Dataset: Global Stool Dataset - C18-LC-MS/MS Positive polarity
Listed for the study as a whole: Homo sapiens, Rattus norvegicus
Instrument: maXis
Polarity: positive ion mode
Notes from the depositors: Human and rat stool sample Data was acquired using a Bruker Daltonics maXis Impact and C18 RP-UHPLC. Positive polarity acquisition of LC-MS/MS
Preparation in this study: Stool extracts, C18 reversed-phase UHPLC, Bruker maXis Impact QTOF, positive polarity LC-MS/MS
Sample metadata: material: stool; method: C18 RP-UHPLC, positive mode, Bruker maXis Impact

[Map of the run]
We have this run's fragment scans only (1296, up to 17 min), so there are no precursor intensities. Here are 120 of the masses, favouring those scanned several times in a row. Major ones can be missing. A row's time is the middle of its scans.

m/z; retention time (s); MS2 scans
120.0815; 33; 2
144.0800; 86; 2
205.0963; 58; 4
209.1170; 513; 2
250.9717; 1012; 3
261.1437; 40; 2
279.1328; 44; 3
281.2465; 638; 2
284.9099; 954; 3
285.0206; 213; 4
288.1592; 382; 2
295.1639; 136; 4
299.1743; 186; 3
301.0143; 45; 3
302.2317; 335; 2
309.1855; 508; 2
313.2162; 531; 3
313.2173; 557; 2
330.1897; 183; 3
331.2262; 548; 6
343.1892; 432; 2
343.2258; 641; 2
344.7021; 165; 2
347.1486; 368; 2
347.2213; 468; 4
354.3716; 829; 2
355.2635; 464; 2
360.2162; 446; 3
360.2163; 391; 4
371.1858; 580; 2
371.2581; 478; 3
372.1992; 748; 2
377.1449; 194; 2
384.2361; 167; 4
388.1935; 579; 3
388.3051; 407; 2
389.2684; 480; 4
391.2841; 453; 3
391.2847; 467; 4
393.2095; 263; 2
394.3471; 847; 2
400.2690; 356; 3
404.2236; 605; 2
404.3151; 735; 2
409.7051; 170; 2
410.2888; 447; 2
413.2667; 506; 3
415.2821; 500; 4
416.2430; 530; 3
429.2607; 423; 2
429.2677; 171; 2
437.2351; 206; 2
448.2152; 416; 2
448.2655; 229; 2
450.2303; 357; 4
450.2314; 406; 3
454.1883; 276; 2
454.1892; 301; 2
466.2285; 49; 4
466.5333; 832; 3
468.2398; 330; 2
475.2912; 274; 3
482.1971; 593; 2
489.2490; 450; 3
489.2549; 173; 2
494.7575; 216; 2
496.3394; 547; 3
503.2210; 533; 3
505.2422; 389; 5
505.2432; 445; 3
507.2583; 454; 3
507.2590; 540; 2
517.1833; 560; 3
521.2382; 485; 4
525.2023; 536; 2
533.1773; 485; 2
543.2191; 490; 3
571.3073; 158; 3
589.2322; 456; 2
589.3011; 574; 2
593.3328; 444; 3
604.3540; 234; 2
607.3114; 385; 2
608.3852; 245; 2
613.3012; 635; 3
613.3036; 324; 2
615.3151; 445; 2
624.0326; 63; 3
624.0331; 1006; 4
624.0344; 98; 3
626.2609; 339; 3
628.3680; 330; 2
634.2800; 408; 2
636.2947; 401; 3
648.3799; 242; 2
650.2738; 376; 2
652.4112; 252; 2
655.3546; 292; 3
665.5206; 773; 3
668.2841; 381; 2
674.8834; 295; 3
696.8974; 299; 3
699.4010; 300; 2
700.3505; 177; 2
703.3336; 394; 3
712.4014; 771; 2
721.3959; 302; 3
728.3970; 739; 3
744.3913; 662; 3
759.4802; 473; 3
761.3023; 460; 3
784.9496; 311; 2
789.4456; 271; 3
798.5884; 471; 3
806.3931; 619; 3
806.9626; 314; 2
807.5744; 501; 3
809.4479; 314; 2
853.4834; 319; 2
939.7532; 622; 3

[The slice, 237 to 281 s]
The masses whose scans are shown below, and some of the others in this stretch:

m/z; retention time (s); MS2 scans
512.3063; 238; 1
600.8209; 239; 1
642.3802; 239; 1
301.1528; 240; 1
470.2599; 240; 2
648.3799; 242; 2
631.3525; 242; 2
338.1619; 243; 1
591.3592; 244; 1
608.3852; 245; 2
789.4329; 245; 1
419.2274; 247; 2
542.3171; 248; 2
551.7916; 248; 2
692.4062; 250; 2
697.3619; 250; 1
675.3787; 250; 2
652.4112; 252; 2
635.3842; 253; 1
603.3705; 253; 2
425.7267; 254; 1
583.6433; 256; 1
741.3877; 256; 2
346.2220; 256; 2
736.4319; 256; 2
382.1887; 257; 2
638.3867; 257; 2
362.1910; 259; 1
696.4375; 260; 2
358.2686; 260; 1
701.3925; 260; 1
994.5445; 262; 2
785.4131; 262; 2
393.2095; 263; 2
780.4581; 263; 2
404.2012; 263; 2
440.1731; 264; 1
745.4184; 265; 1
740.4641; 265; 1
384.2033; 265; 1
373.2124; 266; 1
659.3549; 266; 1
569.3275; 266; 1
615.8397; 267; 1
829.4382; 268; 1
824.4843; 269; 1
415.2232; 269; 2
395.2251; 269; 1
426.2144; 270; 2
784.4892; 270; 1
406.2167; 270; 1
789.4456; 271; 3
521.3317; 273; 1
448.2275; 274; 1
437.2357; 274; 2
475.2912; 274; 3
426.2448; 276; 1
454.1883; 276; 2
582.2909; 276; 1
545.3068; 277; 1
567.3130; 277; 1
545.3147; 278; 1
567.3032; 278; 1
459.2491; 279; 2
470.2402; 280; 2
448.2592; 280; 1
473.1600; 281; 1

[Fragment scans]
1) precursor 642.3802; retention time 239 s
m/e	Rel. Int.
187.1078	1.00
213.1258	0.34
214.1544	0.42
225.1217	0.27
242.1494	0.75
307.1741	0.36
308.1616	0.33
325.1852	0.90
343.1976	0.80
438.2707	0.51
Ion C29H52N7O9+, likely [M+H]+ of C29H51N7O9; structure open.
Peak formulas, by exact mass:
- m/z 343.1976 C15H27N4O5+
- m/z 242.1494 C11H20N3O3+
- m/z 225.1217 C11H17N2O3+
- m/z 214.1544 C10H20N3O2+
- m/z 213.1258 C15H17O+
- m/z 187.1078 C8H15N2O3+

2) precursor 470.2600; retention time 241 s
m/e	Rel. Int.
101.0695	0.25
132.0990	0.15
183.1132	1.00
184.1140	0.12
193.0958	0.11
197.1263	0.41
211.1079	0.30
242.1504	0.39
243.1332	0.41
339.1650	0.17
Ion C21H36N5O7+, likely [M+H]+ of C21H35N5O7; structure open.
Peak formulas, by exact mass:
- m/z 339.1650 C15H23N4O5+
- m/z 243.1332 C11H19N2O4+
- m/z 211.1079 C10H15N2O3+
- m/z 197.1263 C8H15N5O+•
- m/z 193.0958 C10H13N2O2+
- m/z 183.1132 C9H15N2O2+
Candidates for C21H35N5O7 [M+H]+, with the chance of each:
- CC(C)CC(NC(=O)C(CCC(N)=O)NC(=O)C(NC(=O)C1CCC(=O)N1)C(C)C)C(=O)O (in silico) 0.08
- CCC(C)C(NC(=O)C(CCC(N)=O)NC(=O)C(NC(=O)C1CCC(=O)N1)C(C)C)C(=O)O (in silico) 0.07
- something else 0.85

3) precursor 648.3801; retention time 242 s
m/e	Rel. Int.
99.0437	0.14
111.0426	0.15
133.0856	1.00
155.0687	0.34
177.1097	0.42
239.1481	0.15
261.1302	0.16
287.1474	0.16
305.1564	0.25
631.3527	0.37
Ion C28H58NO15+, likely [M+NH4]+ of C28H54O15; structure open.
Peak formulas, by exact mass:
- m/z 631.3527 C28H55O15+
- m/z 287.1474 C14H23O6+
- m/z 239.1481 C10H23O6+
- m/z 155.0687 C8H11O3+
- m/z 133.0856 C6H13O3+
- m/z 99.0437 C5H7O2+
Candidates for C28H54O15 [M+NH4]+, with the chance of each:
- OCCOCCOCCOCCOCCOCCOC1COC2C(OCCOCCOCCOCCOCCO)COC12 (in silico) 0.08
- O=C(O)CCCCC(=O)OCCOCCOCCOCCOCCOCCOCCOCCOCCOCCOCCO 0.05
- something else 0.87

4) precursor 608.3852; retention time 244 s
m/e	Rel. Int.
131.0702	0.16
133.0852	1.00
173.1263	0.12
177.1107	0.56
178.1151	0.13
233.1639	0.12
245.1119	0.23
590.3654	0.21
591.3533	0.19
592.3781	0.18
Best structure, with high confidence: HO-PEG13-OH, OCCOCCOCCOCCOCCOCCOCCOCCOCCOCCOCCOCCOCCO (C26H54O14, [M+NH4]+). Class: Organooxygen compounds.
Peak formulas, by exact mass:
- m/z 591.3533 C26H55O14+
- m/z 177.1107 C8H17O4+ (piece *CCOCCOCCOCCO)
- m/z 133.0852 C6H13O3+ (piece *CCOCCOCCO)
- m/z 131.0702 C6H11O3+
Candidates for C26H54O14 [M+NH4]+, with the chance of each:
- HO-PEG13-OH, OCCOCCOCCOCCOCCOCCOCCOCCOCCOCCOCCOCCOCCO 1.00
- something else 0.00

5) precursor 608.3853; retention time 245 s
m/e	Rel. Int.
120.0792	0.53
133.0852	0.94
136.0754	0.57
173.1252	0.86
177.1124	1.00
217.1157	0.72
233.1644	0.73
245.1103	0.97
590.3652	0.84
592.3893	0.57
Tentative composition C26H58NO14+. This scan alone may not settle the call.

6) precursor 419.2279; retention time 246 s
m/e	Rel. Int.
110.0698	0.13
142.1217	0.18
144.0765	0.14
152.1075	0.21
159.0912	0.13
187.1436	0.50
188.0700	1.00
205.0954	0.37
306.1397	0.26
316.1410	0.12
Ion C21H31N4O5+, likely [M+H]+ of C21H30N4O5; structure open.
Peak formulas, by exact mass:
- m/z 316.1410 C17H20N2O4+•
- m/z 205.0954 C11H13N2O2+
- m/z 188.0700 C11H10NO2+
- m/z 187.1436 C9H19N2O2+
- m/z 159.0912 C10H11N2+
- m/z 152.1075 C9H14NO+
- m/z 144.0765 C5H10N3O2+
- m/z 142.1217 C8H16NO+
Candidates for C21H30N4O5 [M+H]+, with the chance of each:
- CC(C)CC(NC(=O)C(N)C(C)O)C(=O)NC(Cc1c[nH]c2ccccc12)C(=O)O 0.14
- CCC(C)C(NC(=O)C(N)C(C)O)C(=O)NC(Cc1c[nH]c2ccccc12)C(=O)O 0.06
- CC(C)CC(N)C(=O)NC(C(=O)NC(Cc1c[nH]c2ccccc12)C(=O)O)C(C)O 0.06
- CC(C)CC(N)C(=O)NC(CCO)C(=O)NC(Cc1c[nH]c2ccccc12)C(=O)O (in silico) 0.04
- something else 0.70

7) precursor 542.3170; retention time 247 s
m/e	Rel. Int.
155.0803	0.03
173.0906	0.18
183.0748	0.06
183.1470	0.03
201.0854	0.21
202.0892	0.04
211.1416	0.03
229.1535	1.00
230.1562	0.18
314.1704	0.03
Ion C25H44N5O8+, likely [M+H]+ of C25H43N5O8; structure open. Class: Polypeptides.
Peak formulas, by exact mass:
- m/z 229.1535 C11H21N2O3+
- m/z 201.0854 C8H13N2O4+
- m/z 173.0906 C7H13N2O3+

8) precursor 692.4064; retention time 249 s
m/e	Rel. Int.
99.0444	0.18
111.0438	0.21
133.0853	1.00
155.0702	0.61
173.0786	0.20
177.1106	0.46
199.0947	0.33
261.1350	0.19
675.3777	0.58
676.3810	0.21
Tentative composition C30H62NO16+.
Peak formulas, by exact mass:
- m/z 675.3777 C30H59O16+
- m/z 261.1350 C15H19NO3+•
- m/z 199.0947 C10H15O4+
- m/z 177.1106 C8H17O4+
- m/z 155.0702 C8H11O3+
- m/z 133.0853 C6H13O3+
- m/z 111.0438 C6H7O2+
- m/z 99.0444 C5H7O2+

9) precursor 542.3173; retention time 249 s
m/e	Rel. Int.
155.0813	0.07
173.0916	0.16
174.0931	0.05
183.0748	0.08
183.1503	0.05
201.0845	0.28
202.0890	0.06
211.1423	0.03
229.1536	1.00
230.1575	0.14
The ion is C25H44N5O8+. Class: Polypeptides.
Peak formulas, by exact mass:
- m/z 229.1536 C11H21N2O3+
- m/z 201.0845 C6H11N5O3+•
- m/z 173.0916 C7H13N2O3+
- m/z 155.0813 C7H11N2O2+

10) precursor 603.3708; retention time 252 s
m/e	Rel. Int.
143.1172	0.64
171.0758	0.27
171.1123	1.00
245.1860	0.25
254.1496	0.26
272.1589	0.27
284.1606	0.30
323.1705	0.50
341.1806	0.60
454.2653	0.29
Ion C27H51N6O9+, likely [M+H]+ of C27H50N6O9; structure open. Class: Carboxylic acids and derivatives.
Peak formulas, by exact mass:
- m/z 454.2653 C21H36N5O6+
- m/z 284.1606 C13H22N3O4+
- m/z 272.1589 C12H22N3O4+
- m/z 254.1496 C12H20N3O3+
- m/z 245.1860 C12H25N2O3+
- m/z 171.1123 C8H15N2O2+
- m/z 171.0758 C7H11N2O3+
- m/z 143.1172 C7H15N2O+

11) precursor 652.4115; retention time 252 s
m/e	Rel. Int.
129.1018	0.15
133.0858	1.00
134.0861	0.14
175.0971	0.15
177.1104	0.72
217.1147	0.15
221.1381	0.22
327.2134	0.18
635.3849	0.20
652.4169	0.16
[M+NH4]+ of C28H58O15, probably HO-PEG14-OH, OCCOCCOCCOCCOCCOCCOCCOCCOCCOCCOCCOCCOCCOCCO.

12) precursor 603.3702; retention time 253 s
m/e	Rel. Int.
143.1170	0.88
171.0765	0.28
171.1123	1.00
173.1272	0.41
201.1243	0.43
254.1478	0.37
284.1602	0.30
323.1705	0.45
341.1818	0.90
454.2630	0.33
Ion C27H51N6O9+, likely [M+H]+ of C27H50N6O9; structure open.
Peak formulas, by exact mass:
- m/z 454.2630 C21H36N5O6+
- m/z 341.1818 C15H25N4O5+
- m/z 284.1602 C13H22N3O4+
- m/z 201.1243 C12H15N3+•
- m/z 173.1272 C8H17N2O2+
- m/z 171.1123 C8H15N2O2+
- m/z 171.0765 C7H11N2O3+
- m/z 143.1170 C7H15N2O+

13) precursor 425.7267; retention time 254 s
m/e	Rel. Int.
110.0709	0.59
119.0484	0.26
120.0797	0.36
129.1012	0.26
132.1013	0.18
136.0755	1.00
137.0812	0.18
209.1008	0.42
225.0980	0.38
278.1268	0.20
Low-mass fragments fit 136.0755 C8H10NO+, 120.0797 C8H10N+. Commonly read as 136.0755 (tyrosine immonium), 120.0797 (phenylalanine immonium), though other structures fit. No confident formula. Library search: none.

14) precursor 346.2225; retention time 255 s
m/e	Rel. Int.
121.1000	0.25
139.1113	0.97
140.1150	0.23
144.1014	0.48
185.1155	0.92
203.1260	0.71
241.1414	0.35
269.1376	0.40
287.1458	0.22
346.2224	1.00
Probably CAR 10:1;O2, C17H31NO6, as [M+H]+.
Peak formulas, by exact mass:
- m/z 346.2224 C17H32NO6+ precursor
- m/z 269.1376 C14H21O5+
- m/z 241.1414 C13H21O4+
- m/z 203.1260 C10H19O4+
- m/z 185.1155 C10H17O3+
- m/z 144.1014 C7H14NO2+
- m/z 139.1113 C9H15O+
- m/z 121.1000 C9H13+

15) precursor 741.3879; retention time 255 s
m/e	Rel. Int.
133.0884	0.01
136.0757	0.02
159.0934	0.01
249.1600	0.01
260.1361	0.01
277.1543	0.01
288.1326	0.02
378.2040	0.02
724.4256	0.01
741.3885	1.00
Tentative composition C36H53N8O9+. This scan alone may not settle the call.
Peak formulas, by exact mass:
- m/z 741.3885 C36H53N8O9+ precursor
- m/z 288.1326 C15H18N3O3+
- m/z 277.1543 C15H21N2O3+
- m/z 249.1600 C14H21N2O2+
- m/z 136.0757 C8H10NO+
Candidates for C36H52N8O9 [M+H]+, with the chance of each:
- CCC(C)C(NC(=O)C1CCCN1C(=O)CNC(=O)C1CCCN1C(=O)C(N)Cc1ccccc1)C(=O)N1CCCC1C(=O)NC(CC(N)=O)C(=O)O 0.36
- something else 0.64

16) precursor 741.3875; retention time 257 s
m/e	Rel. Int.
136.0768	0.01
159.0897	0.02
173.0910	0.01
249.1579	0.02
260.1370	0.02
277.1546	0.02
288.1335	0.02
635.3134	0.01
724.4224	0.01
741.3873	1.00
Tentative composition C36H53N8O9+. This scan alone may not settle the call.
Peak formulas, by exact mass:
- m/z 741.3873 C36H53N8O9+ precursor
- m/z 288.1335 C15H18N3O3+
- m/z 277.1546 C15H21N2O3+
- m/z 249.1579 C14H21N2O2+
- m/z 173.0910 C7H13N2O3+
Candidates for C36H52N8O9 [M+H]+, with the chance of each:
- CCC(C)C(NC(=O)C1CCCN1C(=O)CNC(=O)C1CCCN1C(=O)C(N)Cc1ccccc1)C(=O)N1CCCC1C(=O)NC(CC(N)=O)C(=O)O 0.43
- something else 0.57

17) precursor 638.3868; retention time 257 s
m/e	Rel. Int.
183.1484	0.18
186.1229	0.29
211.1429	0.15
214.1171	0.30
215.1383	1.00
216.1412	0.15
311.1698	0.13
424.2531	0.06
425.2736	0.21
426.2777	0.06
Ion C30H52N7O8+, likely [M+H]+ of C30H51N7O8; structure open.
Peak formulas, by exact mass:
- m/z 425.2736 C21H37N4O5+
- m/z 424.2531 C20H34N5O5+
- m/z 215.1383 C10H19N2O3+
- m/z 214.1171 C9H16N3O3+
- m/z 211.1429 C11H19N2O2+
- m/z 186.1229 C8H16N3O2+
- m/z 183.1484 C10H19N2O+

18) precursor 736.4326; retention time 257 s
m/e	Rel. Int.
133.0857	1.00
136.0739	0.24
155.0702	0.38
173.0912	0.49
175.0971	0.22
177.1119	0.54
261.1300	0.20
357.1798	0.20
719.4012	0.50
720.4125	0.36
Ion C32H66NO17+, likely [M+NH4]+ of C32H62O17; structure open. This scan alone may not settle the call.
Peak formulas, by exact mass:
- m/z 719.4012 C32H63O17+
- m/z 177.1119 C8H17O4+
- m/z 155.0702 C8H11O3+
- m/z 133.0857 C6H13O3+

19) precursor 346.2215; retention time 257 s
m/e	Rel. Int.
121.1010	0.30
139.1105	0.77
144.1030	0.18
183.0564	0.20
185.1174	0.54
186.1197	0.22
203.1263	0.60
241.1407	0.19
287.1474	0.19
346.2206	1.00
The ion is C17H32NO6+. This scan alone may not settle the call.

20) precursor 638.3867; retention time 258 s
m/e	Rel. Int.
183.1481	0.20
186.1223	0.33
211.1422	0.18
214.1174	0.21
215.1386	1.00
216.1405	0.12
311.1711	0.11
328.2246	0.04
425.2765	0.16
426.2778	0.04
Ion C30H52N7O8+, likely [M+H]+ of C30H51N7O8; structure open. Class: Polypeptides.
Peak formulas, by exact mass:
- m/z 311.1711 C14H23N4O4+
- m/z 215.1386 C10H19N2O3+
- m/z 214.1174 C9H16N3O3+
- m/z 186.1223 C8H16N3O2+
- m/z 183.1481 C10H19N2O+

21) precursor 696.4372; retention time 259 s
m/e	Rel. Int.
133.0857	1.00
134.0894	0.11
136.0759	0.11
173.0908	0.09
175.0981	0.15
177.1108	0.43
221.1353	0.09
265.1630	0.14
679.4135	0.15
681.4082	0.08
[M+NH4]+ of C30H62O16, probably HO-PEG15-OH, OCCOCCOCCOCCOCCOCCOCCOCCOCCOCCOCCOCCOCCOCCOCCO.
Peak formulas, by exact mass:
- m/z 265.1630 C12H25O6+ (piece *CCOCCOCCOCCOCCOCCO)
- m/z 177.1108 C8H17O4+ (piece *CCOCCOCCOCCO)
- m/z 175.0981 C11H13NO+•
- m/z 133.0857 C6H13O3+ (piece *CCOCCOCCO)
Candidates for C30H62O16 [M+NH4]+, with the chance of each:
- HO-PEG15-OH, OCCOCCOCCOCCOCCOCCOCCOCCOCCOCCOCCOCCOCCOCCOCCO 0.85
- something else 0.15

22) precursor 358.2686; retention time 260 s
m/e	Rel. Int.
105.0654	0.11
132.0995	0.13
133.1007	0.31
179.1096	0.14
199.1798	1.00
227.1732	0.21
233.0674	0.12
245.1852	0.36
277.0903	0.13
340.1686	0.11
Tentative composition C18H36N3O4+. This scan alone may not settle the call.
Peak formulas, by exact mass:
- m/z 245.1852 C12H25N2O3+
- m/z 227.1732 C12H23N2O2+
- m/z 199.1798 C11H23N2O+
- m/z 133.1007 C10H13+
- m/z 105.0654 C3H9N2O2+
Candidates for C18H35N3O4 [M+H]+, with the chance of each:
- Leu-leu-leu, CC(C)CC(N)C(=O)NC(CC(C)C)C(=O)NC(CC(C)C)C(=O)O 0.28
- Ile-Ile-Ile, CCC(C)C(N)C(=O)NC(C(=O)NC(C(=O)O)C(C)CC)C(C)CC 0.13
- Leu-Ile-Ile, CCC(C)C(NC(=O)C(NC(=O)C(N)CC(C)C)C(C)CC)C(=O)O 0.09
- Leu-Leu-Ile, CCC(C)C(NC(=O)C(CC(C)C)NC(=O)C(N)CC(C)C)C(=O)O 0.05
- Ile-Ile-Leu, CCC(C)C(N)C(=O)NC(C(=O)NC(CC(C)C)C(=O)O)C(C)CC 0.03
- something else 0.42

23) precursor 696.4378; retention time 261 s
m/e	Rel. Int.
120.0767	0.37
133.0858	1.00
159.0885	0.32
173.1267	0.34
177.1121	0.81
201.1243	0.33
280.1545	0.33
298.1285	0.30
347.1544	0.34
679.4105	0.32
Tentative composition C30H66NO16+.
Peak formulas, by exact mass:
- m/z 679.4105 C30H63O16+
- m/z 347.1544 C12H27O11+
- m/z 298.1285 C14H20NO6+
- m/z 280.1545 C15H22NO4+
- m/z 177.1121 C8H17O4+
- m/z 133.0858 C6H13O3+

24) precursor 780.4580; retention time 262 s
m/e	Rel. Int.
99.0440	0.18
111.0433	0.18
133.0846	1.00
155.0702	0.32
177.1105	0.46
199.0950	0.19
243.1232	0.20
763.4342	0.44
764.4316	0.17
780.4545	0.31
Low-mass fragments fit 155.0702 C8H11O3+, 99.0440 C5H7O2+. No confident formula. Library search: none.

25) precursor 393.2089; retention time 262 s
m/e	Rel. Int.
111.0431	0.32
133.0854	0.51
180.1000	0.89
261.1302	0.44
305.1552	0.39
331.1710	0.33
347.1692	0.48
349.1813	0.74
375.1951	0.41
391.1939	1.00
Tentative composition C16H34NaO9+.

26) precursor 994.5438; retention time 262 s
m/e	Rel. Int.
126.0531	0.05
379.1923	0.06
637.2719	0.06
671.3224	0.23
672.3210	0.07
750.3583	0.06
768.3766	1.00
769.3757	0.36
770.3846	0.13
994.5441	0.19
Tentative composition C46H76N9O15+.
Peak formulas, by exact mass:
- m/z 994.5441 C46H76N9O15+ precursor
- m/z 750.3583 C29H52N9O14+
- m/z 637.2719 C29H41N4O12+

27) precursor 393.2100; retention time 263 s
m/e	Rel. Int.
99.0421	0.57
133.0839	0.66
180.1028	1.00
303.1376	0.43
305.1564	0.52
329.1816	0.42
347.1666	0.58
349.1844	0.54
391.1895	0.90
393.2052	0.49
Tentative composition C16H34NaO9+. This scan alone may not settle the call. Some main peaks are unassigned, so the spectrum may be mixed.

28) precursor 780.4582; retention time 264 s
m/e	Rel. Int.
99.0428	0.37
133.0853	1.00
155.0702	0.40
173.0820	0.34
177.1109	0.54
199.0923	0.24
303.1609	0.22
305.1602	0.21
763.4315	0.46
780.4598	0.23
Neutral losses: NH3 to 763.4315. Low-mass fragments fit 155.0702 C8H11O3+. No confident formula. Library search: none.

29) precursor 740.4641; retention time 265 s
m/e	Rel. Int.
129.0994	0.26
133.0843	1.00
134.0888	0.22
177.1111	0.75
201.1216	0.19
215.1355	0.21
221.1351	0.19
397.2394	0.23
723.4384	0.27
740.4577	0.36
Tentative composition C32H70NO17+. This scan alone may not settle the call.

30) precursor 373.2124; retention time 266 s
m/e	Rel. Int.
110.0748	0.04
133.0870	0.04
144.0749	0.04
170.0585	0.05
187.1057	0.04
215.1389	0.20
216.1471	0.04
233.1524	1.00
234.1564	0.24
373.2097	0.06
Ion C21H29N2O4+, likely [M+H]+ of C21H28N2O4; structure open.
Peak formulas, by exact mass:
- m/z 373.2097 C21H29N2O4+ precursor
- m/z 233.1524 C15H21O2+
- m/z 215.1389 C10H19N2O3+
- m/z 170.0585 C11H8NO+

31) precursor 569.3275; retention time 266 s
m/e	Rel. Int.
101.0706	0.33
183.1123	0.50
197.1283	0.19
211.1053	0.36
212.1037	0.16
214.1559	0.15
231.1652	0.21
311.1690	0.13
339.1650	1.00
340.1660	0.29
Tentative composition C26H45N6O8+.
Peak formulas, by exact mass:
- m/z 339.1650 C15H23N4O5+
- m/z 197.1283 C10H17N2O2+
- m/z 183.1123 C9H15N2O2+
- m/z 101.0706 C4H9N2O+

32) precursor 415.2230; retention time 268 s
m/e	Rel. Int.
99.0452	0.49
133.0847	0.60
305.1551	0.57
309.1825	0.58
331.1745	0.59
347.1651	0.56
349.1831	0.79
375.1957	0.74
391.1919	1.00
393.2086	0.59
No confident formula. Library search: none.

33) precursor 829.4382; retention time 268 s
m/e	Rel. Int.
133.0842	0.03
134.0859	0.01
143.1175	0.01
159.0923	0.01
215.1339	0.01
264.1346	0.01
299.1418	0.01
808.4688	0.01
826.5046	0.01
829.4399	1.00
No confident formula. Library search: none.

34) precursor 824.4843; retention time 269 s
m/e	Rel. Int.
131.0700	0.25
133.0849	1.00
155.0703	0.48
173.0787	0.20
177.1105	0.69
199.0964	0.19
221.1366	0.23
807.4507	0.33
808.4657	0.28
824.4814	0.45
Tentative composition C36H74NO19+.
Peak formulas, by exact mass:
- m/z 824.4814 C36H74NO19+ precursor
- m/z 807.4507 C36H71O19+
- m/z 221.1366 C10H21O5+
- m/z 199.0964 C10H15O4+
- m/z 177.1105 C8H17O4+
- m/z 155.0703 C8H11O3+
- m/z 133.0849 C6H13O3+
- m/z 131.0700 C6H11O3+

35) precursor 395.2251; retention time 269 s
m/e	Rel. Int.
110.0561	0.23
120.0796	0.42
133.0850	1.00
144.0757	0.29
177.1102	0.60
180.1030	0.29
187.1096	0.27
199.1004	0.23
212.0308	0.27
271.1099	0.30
Low-mass fragments fit 144.0757 C5H10N3O2+, 120.0796 C8H10N+. Commonly read as 120.0796 (phenylalanine immonium), though other structures fit. No confident formula. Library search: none.

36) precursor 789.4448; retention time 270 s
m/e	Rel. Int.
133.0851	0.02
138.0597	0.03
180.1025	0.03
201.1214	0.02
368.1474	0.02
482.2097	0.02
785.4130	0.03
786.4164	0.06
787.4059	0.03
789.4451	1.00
Tentative composition C38H61N8O10+. This scan alone may not settle the call.
Peak formulas, by exact mass:
- m/z 789.4451 C38H61N8O10+ precursor
- m/z 482.2097 C22H32N3O9+

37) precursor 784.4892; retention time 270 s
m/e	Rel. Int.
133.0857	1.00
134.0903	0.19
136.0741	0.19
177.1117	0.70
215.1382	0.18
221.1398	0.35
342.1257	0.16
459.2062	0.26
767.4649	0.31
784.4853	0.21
Tentative composition C34H74NO18+.
Peak formulas, by exact mass:
- m/z 784.4853 C34H74NO18+ precursor
- m/z 767.4649 C34H71O18+
- m/z 221.1398 C13H19NO2+•
- m/z 177.1117 C8H17O4+
- m/z 133.0857 C6H13O3+

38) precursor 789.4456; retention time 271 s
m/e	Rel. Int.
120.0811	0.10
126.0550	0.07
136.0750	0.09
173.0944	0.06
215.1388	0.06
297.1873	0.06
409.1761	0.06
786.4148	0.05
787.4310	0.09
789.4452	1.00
Tentative composition C38H61N8O10+. This scan alone may not settle the call.
Peak formulas, by exact mass:
- m/z 789.4452 C38H61N8O10+ precursor
- m/z 297.1873 C9H25N6O5+
- m/z 215.1388 C10H19N2O3+
- m/z 173.0944 C10H11N3+•
- m/z 136.0750 C8H10NO+
- m/z 126.0550 C6H8NO2+
- m/z 120.0811 C8H10N+

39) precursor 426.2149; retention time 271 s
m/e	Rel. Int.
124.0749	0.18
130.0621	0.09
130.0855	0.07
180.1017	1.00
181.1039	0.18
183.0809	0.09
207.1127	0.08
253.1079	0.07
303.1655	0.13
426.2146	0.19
Ranked ion formulas (unconfirmed): C18H36NO8S+, score 0.20. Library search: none.

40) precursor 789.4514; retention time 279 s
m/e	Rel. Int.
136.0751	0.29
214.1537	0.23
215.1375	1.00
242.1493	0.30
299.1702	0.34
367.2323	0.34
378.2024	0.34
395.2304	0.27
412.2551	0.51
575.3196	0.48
Ion C38H61N8O10+, likely [M+H]+ of C38H60N8O10; structure open.
Peak formulas, by exact mass:
- m/z 242.1493 C11H20N3O3+
- m/z 215.1375 C10H19N2O3+
- m/z 214.1537 C10H20N3O2+
- m/z 136.0751 C8H10NO+

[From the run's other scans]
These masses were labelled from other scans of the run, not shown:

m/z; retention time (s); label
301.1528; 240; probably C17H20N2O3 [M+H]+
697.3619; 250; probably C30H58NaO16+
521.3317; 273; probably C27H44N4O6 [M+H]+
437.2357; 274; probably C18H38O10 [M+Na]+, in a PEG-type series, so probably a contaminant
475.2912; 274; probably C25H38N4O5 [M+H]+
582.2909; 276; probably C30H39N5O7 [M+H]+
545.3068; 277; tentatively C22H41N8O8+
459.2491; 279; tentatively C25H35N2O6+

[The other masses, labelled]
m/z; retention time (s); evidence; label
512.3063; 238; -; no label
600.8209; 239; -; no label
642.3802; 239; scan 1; probably C29H51N7O9 [M+H]+
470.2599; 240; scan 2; probably C21H35N5O7 [M+H]+
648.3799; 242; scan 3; probably C28H54O15 [M+NH4]+, in a PEG-type series, so probably a contaminant
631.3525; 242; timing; probably [M+H]+ of the molecule that gives 648.3799 (C28H54O15), in a PEG-type series, so probably a contaminant
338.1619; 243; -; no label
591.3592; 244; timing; probably [M+H]+ of the molecule that gives 608.3852 (HO-PEG13-OH), usually a lab contaminant
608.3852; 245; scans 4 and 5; HO-PEG13-OH, C26H54O14 [M+NH4]+, usually a lab contaminant
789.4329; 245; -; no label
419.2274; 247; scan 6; probably C21H30N4O5 [M+H]+
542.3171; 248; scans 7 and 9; probably C25H43N5O8 [M+H]+
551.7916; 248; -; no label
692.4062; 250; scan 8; tentatively C30H62NO16+, in a PEG-type series, so probably a contaminant
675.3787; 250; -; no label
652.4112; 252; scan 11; likely HO-PEG14-OH, C28H58O15 [M+NH4]+, usually a lab contaminant
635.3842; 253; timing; probably [M+H]+ of the molecule that gives 652.4112 (likely HO-PEG14-OH), usually a lab contaminant
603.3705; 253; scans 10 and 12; probably C27H50N6O9 [M+H]+
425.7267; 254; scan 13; no label
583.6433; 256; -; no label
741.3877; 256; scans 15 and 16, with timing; tentatively C36H53N8O9+, though it may just be [M+Na]+ of the molecule that gives 736.4319 (C32H62O17)
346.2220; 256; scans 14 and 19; likely CAR 10:1;O2, C17H31NO6 [M+H]+
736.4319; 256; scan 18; probably C32H62O17 [M+NH4]+, in a PEG-type series, so probably a contaminant
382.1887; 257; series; probably a PEG-type polymer or detergent, in a series with steps of C2H4O
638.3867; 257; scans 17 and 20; probably C30H51N7O8 [M+H]+
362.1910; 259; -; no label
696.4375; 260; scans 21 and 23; likely HO-PEG15-OH, C30H62O16 [M+NH4]+, usually a lab contaminant
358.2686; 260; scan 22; tentatively C18H36N3O4+
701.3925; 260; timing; probably [M+Na]+ of the molecule that gives 696.4375 (likely HO-PEG15-OH), usually a lab contaminant
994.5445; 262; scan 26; tentatively C46H76N9O15+
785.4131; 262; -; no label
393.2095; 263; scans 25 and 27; tentatively C16H34NaO9+, in a PEG-type series, so probably a contaminant
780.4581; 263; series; probably a PEG-type polymer or detergent, in a series with steps of C2H4O
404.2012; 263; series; probably a PEG-type polymer or detergent, in a series with steps of C2H4O
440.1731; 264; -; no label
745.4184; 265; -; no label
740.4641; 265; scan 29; tentatively C32H70NO17+, in a PEG-type series, so probably a contaminant
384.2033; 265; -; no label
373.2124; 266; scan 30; probably C21H28N2O4 [M+H]+
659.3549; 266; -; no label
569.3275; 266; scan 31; tentatively C26H45N6O8+
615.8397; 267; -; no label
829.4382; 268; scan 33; no label
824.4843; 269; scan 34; tentatively C36H74NO19+, in a PEG-type series, so probably a contaminant
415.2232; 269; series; probably a PEG-type polymer or detergent, in a series with steps of C2H4O
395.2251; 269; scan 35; no label
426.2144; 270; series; probably a PEG-type polymer or detergent, in a series with steps of C2H4O
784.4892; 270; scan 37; tentatively C34H74NO18+, in a PEG-type series, so probably a contaminant
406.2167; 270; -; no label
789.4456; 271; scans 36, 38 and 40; probably C38H60N8O10 [M+H]+
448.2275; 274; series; probably a PEG-type polymer or detergent, in a series with steps of C2H4O
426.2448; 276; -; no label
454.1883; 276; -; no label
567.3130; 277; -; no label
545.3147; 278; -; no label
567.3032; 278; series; probably a PEG-type polymer or detergent, in a series with steps of C2H4O
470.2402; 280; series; probably a PEG-type polymer or detergent, in a series with steps of C2H4O
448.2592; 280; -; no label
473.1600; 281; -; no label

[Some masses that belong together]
- At 242 s, 2 masses probably come from one molecule, C28H54O15, in a PEG-type series, so probably a contaminant: 648.3799 [M+NH4]+ and 631.3525 [M+H]+.
- At 245 s, 2 masses probably come from one molecule, HO-PEG13-OH (C26H54O14), usually a lab contaminant: 608.3852 [M+NH4]+ and 591.3592 [M+H]+.
- At 252 s, 2 masses probably come from one molecule, likely HO-PEG14-OH (C28H58O15), usually a lab contaminant: 652.4112 [M+NH4]+ and 635.3842 [M+H]+.
- At 260 s, 2 masses probably come from one molecule, likely HO-PEG15-OH (C30H62O16), usually a lab contaminant: 696.4375 [M+NH4]+ and 701.3925 [M+Na]+.